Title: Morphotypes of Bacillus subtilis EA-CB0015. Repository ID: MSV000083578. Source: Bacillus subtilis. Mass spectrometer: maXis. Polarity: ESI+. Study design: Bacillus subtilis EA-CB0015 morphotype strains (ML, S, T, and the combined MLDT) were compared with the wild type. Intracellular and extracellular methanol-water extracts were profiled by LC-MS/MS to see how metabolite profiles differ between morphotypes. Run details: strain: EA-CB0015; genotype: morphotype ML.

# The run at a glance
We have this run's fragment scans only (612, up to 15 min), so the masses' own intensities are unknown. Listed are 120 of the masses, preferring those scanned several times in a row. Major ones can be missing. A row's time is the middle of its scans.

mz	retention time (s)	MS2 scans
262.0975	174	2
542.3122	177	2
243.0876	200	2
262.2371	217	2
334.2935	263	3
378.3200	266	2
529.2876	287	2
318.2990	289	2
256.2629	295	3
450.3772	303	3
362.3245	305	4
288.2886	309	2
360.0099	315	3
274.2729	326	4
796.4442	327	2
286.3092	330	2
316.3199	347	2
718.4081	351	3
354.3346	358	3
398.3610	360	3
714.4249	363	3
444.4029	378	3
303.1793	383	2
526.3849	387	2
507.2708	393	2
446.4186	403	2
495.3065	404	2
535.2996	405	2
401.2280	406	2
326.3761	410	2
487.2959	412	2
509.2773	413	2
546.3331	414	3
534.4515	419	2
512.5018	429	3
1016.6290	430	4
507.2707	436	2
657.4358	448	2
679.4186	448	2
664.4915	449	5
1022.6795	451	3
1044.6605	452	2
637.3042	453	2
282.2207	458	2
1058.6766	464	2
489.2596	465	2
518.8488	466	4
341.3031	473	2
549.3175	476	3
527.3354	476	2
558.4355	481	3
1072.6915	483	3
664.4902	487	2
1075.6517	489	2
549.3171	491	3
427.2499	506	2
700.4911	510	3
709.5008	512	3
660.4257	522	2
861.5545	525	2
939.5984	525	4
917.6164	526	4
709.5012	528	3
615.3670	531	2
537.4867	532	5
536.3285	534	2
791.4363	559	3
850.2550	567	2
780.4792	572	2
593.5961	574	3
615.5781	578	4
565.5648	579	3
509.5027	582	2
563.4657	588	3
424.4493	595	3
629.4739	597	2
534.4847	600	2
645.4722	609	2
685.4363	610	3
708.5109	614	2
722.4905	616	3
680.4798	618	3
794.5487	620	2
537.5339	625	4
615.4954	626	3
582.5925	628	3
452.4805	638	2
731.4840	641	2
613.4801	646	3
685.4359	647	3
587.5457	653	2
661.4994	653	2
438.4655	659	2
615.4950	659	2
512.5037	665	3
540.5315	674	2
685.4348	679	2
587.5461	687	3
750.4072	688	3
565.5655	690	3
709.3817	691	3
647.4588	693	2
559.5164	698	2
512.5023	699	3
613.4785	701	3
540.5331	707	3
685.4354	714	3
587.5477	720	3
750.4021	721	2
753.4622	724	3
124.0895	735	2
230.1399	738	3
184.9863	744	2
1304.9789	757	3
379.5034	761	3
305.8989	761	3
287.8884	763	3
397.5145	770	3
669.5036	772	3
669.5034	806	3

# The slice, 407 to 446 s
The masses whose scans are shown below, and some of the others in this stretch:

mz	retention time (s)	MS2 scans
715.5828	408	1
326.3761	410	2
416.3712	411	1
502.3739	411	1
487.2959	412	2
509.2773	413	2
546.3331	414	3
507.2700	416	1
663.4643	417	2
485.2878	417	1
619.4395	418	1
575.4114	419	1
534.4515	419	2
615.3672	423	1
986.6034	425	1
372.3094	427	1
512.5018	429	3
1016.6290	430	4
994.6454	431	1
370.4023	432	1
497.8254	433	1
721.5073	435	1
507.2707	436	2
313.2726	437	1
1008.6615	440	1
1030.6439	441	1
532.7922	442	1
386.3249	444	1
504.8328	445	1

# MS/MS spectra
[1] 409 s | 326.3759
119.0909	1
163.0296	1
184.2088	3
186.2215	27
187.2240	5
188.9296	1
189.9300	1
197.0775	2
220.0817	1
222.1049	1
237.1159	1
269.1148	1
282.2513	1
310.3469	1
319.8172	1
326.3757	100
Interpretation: Ranked ion formulas (unconfirmed): C22H48N+, score 0.11. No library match.

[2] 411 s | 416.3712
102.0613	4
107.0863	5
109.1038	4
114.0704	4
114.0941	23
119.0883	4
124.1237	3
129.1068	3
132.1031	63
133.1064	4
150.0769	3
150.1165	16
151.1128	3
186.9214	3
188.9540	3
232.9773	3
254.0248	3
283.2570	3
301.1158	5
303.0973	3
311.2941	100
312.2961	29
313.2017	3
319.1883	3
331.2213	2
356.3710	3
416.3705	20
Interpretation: Tentatively CCCCCCCCCCCCCCCCCC(=O)OCCN(CCO)CCO or a related isomer (C24H49NO4, [M+H]+). Class: Fatty Acyls. This scan alone may not settle the call.
Peaks:
  m/z 107.0863 C8H11+
  m/z 132.1031 C6H14NO2+
  m/z 311.2941 C20H39O2+ loss of C4H11NO2
  m/z 416.3705 C24H50NO4+ precursor

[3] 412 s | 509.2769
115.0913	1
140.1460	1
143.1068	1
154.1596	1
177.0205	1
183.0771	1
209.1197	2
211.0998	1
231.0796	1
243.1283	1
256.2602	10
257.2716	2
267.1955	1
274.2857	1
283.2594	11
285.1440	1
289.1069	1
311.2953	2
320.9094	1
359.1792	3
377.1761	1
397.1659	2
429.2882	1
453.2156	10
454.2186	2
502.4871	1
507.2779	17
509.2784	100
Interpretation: Best ion formula, uncertain: C31H38N2NaO3+. This ion alone may not settle the call.

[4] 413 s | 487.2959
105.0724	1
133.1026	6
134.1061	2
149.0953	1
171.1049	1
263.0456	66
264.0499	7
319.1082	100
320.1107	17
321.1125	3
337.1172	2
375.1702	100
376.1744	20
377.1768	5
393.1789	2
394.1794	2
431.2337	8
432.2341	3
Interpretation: Tentatively CC(C)(C)c1cc2c(c(C(C)(C)C)c1)OP(=O)(O)Oc1c(cc(C(C)(C)C)cc1C(C)(C)C)C2 (C29H43O4P, [M+H]+).
Possible structures for C29H43O4P [M+H]+ (probability):
  CC(C)(C)c1cc2c(c(C(C)(C)C)c1)OP(=O)(O)Oc1c(cc(C(C)(C)C)cc1C(C)(C)C)C2 (53%)
  CC(C)(C)c1ccc2c(C(C)(C)C)c1Cc1c(C(C)(C)C)ccc(c1C(C)(C)C)OP(=O)(O)O2 (4%)
  COP1(=O)Oc2c(cc(C(C)(C)C)cc2C(C)(C)C)-c2cc(C(C)(C)C)cc(C(C)(C)C)c2O1 (4%)
  CC(C)(C)c1cc2c(c(C(C)(C)C)c1)Cc1c(cc(C(C)(C)C)cc1C(C)(C)C)OP(=O)(O)O2 (4%)
  not listed (35%)
Peaks:
  m/z 133.1026 C10H13+
  m/z 263.0456 C13H12O4P+
  m/z 319.1082 C17H20O4P+ loss of C12H24
  m/z 375.1702 C21H28O4P+ loss of C8H16
  m/z 431.2337 C25H36O4P+ loss of C4H8

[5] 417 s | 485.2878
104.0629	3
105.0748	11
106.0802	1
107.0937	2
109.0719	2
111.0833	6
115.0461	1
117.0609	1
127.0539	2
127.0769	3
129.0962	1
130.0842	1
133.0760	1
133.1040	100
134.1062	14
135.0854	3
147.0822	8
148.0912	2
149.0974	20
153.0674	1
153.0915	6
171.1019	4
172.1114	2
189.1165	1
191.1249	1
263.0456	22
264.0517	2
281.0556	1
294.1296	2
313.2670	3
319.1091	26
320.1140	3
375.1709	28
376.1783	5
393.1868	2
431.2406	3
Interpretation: Best ion formula, uncertain: C29H41O6+. This scan alone may not settle the call. Some main peaks are unassigned, so the spectrum may be mixed.

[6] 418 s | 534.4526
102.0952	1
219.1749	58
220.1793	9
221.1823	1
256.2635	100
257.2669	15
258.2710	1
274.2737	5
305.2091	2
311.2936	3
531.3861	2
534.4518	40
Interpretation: Best ion formula, uncertain: C33H60NO4+.
Possible structures for C33H59NO4 [M+H]+ (probability):
  CCCCCCCCCCCCN(CCO)CCOC(=O)CCc1cc(C(C)(C)C)c(O)c(C(C)(C)C)c1 (in silico) (13%)
  not listed (87%)
Peaks:
  m/z 219.1749 C15H23O+
  m/z 256.2635 C16H34NO+
  m/z 274.2737 C16H36NO2+
  m/z 534.4518 C33H60NO4+ precursor

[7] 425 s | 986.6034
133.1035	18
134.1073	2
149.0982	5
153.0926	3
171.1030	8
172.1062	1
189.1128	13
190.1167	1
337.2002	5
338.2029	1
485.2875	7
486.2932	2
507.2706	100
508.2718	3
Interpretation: Tentatively CCCc1ccc(C2OC(C(O)CO)C3OC(c4ccc(CCC)cc4)OC(CCC)C3O2)cc1 (C29H40O6, [2M+NH4]+). This ion alone may not settle the call.
Peaks:
  m/z 171.1030 C9H15O3+
  m/z 189.1128 C9H17O4+
  m/z 337.2002 C19H29O5+
  m/z 507.2706 C38H35O+

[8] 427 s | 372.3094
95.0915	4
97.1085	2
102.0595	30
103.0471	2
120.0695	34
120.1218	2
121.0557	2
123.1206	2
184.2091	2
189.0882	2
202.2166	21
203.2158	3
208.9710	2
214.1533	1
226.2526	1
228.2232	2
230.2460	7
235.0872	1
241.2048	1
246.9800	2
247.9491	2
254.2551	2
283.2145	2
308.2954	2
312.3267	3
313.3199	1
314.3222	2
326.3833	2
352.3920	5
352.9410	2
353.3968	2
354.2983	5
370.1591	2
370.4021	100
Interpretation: Best ion formula, uncertain: C21H42NO4+. Some main peaks are unassigned, so the spectrum may be mixed.

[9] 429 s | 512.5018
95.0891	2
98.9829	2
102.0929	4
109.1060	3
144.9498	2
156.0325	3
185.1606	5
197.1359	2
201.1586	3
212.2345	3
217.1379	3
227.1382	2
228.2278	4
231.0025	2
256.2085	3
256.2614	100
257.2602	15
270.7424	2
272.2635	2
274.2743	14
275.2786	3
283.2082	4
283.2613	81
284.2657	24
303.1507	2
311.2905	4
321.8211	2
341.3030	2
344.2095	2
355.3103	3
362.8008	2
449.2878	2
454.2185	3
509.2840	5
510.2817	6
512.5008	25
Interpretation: Ion formula C32H66NO3+; adduct and structure open. This scan alone may not settle the call.

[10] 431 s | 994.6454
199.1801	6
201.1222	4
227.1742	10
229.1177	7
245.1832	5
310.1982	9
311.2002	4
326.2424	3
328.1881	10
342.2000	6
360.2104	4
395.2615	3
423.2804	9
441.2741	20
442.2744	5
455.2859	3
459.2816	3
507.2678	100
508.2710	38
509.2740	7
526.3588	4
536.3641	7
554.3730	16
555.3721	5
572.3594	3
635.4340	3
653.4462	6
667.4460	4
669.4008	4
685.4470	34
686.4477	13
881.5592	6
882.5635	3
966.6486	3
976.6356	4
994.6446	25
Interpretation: Tentatively Lipopeptide NO, CC(C)CCCCCCC1CC(=O)NC(CCC(=O)O)C(=O)NC(CC(C)C)C(=O)NC(CC(C)C)C(=O)NC(C(C)C)C(=O)NC(CC(=O)O)C(=O)NC(CC(C)C)C(=O)NC(CC(C)C)C(=O)O1 or a related isomer (C50H87N7O13, [M+H]+). This scan alone may not settle the call.
Peaks:
  m/z 199.1801 C11H23N2O+
  m/z 994.6446 C50H88N7O13+ precursor

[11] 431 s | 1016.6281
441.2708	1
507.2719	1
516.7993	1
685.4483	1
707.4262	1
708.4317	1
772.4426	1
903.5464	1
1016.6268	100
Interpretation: Comes out with scan 10, and together they fit one molecule, C50H87N7O13, as [M+H]+ there and [M+Na]+ here. Tentatively Lipopeptide NO, CC(C)CCCCCCC1CC(=O)NC(CCC(=O)O)C(=O)NC(CC(C)C)C(=O)NC(CC(C)C)C(=O)NC(C(C)C)C(=O)NC(CC(=O)O)C(=O)NC(CC(C)C)C(=O)NC(CC(C)C)C(=O)O1 or a related isomer (C50H87N7O13, [M+Na]+). This ion alone may not settle the call.

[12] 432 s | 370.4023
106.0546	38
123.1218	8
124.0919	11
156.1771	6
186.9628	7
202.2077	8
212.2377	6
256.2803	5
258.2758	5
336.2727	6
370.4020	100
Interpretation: Best ion formula, uncertain: C24H52NO+. This scan alone may not settle the call.

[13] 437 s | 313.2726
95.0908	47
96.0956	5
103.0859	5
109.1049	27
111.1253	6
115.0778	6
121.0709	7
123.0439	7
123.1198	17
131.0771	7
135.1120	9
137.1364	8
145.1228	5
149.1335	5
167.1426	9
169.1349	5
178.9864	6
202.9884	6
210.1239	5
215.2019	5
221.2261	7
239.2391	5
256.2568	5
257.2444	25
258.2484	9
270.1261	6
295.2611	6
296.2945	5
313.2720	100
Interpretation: Best ion formula, uncertain: C19H37O3+. Some main peaks are unassigned, so the spectrum may be mixed.

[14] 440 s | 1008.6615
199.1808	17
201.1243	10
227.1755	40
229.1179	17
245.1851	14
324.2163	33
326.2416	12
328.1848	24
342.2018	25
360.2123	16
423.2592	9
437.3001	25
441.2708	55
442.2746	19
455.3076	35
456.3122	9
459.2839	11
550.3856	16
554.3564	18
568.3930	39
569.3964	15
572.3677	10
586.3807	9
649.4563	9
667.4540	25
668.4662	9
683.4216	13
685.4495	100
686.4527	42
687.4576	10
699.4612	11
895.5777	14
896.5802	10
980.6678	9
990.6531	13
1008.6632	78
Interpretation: Surfactin A, CC(C)CCCCCCCC1CC(=O)NC(CCC(=O)O)C(=O)NC(CC(C)C)C(=O)NC(CC(C)C)C(=O)NC(C(C)C)C(=O)NC(CC(=O)O)C(=O)NC(CC(C)C)C(=O)NC(CC(C)C)C(=O)O1 or a close isomer (C51H89N7O13, [M+H]+).
Possible structures for C51H89N7O13 [M+H]+ (probability):
  Surfactin A, CC(C)CCCCCCCC1CC(=O)NC(CCC(=O)O)C(=O)NC(CC(C)C)C(=O)NC(CC(C)C)C(=O)NC(C(C)C)C(=O)NC(CC(=O)O)C(=O)NC(CC(C)C)C(=O)NC(CC(C)C)C(=O)O1 (14%)
  CCC(C)CCCCCCC1CC(=O)NC(CCC(=O)O)C(=O)NC(CC(C)C)C(=O)NC(CC(C)C)C(=O)NC(C(C)C)C(=O)NC(CC(=O)O)C(=O)NC(CC(C)C)C(=O)NC(CC(C)C)C(=O)O1 (7%)
  CCC(C)C1NC(=O)C(CC(C)C)NC(=O)C(CC(=O)O)NC(=O)C(C(C)C)NC(=O)C(CC(C)C)NC(=O)C(CC(C)C)NC(=O)C(CCC(=O)O)NC(=O)CC(CCCCCCCC(C)C)OC1=O (5%)
  not listed (74%)
Peaks:
  m/z 199.1808 C11H23N2O+
  m/z 201.1243 C9H17N2O3+
  m/z 227.1755 C12H23N2O2+
  m/z 229.1179 C10H17N2O4+
  m/z 326.2416 C12H32N5O5+
  m/z 980.6678 C50H90N7O12+ loss of CO
  m/z 990.6531 C51H88N7O12+ loss of H2O
  m/z 1008.6632 C51H90N7O13+ precursor

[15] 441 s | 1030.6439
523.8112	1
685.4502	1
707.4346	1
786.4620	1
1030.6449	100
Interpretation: Comes out with scan 14, and together they fit one molecule, C51H89N7O13, as [M+H]+ there and [M+Na]+ here. Tentatively Surfactin A, CC(C)CCCCCCCC1CC(=O)NC(CCC(=O)O)C(=O)NC(CC(C)C)C(=O)NC(CC(C)C)C(=O)NC(C(C)C)C(=O)NC(CC(=O)O)C(=O)NC(CC(C)C)C(=O)NC(CC(C)C)C(=O)O1 or a related isomer (C51H89N7O13, [M+Na]+).
Possible structures for C51H89N7O13 [M+Na]+ (probability):
  Surfactin A, CC(C)CCCCCCCC1CC(=O)NC(CCC(=O)O)C(=O)NC(CC(C)C)C(=O)NC(CC(C)C)C(=O)NC(C(C)C)C(=O)NC(CC(=O)O)C(=O)NC(CC(C)C)C(=O)NC(CC(C)C)C(=O)O1 (42%)
  not listed (58%)

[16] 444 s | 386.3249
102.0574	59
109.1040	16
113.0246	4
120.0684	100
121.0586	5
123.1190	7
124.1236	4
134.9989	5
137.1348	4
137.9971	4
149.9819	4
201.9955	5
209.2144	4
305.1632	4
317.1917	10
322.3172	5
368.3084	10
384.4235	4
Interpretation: Ion formula C22H44NO4+; adduct and structure open. This scan alone may not settle the call. Some main peaks are unassigned, so the spectrum may be mixed.

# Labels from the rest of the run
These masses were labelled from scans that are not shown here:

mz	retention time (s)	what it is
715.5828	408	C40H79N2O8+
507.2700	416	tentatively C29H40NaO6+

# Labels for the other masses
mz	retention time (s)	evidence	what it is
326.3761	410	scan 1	unassigned
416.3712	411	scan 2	tentatively CCCCCCCCCCCCCCCCCC(=O)OCCN(CCO)CCO or an isomer, C24H49NO4 [M+H]+, usually a lab contaminant
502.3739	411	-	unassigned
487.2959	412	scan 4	tentatively CC(C)(C)c1cc2c(c(C(C)(C)C)c1)OP(=O)(O)Oc1c(cc(C(C)(C)C)cc1C(C)(C)C)C2, C29H43O4P [M+H]+, usually a lab contaminant
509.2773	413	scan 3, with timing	tentatively C31H38N2NaO3+, though it may just be [M+Na]+ of the molecule that gives 487.2959 (C29H43O4P), usually a lab contaminant
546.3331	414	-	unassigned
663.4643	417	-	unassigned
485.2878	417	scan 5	tentatively C29H41O6+ (the spectrum may be mixed)
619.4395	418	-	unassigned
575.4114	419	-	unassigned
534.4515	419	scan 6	tentatively C33H60NO4+
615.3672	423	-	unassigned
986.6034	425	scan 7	tentatively CCCc1ccc(C2OC(C(O)CO)C3OC(c4ccc(CCC)cc4)OC(CCC)C3O2)cc1, C29H40O6 [2M+NH4]+
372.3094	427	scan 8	tentatively C21H42NO4+ (the spectrum may be mixed)
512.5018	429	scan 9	probably C32H66NO3+
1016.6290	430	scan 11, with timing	probably [M+Na]+ of the molecule that gives 994.6454 (tentatively Lipopeptide NO or an isomer)
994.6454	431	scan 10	tentatively Lipopeptide NO or an isomer, C50H87N7O13 [M+H]+
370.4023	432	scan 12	tentatively C24H52NO+
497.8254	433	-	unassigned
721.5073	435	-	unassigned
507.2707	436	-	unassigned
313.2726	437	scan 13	tentatively C19H37O3+ (the spectrum may be mixed)
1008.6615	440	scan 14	Surfactin A or an isomer, C51H89N7O13 [M+H]+
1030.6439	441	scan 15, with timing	probably [M+Na]+ of the molecule that gives 1008.6615 (Surfactin A or an isomer)
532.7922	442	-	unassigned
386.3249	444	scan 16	probably C22H44NO4+ (the spectrum may be mixed)
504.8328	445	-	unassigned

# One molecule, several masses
- At 431 s, 2 masses probably come from one molecule, tentatively Lipopeptide NO or an isomer (C50H87N7O13): 994.6454 [M+H]+ and 1016.6290 [M+Na]+.
- At 440 s, 2 masses probably come from one molecule, Surfactin A or an isomer (C51H89N7O13): 1008.6615 [M+H]+ and 1030.6439 [M+Na]+.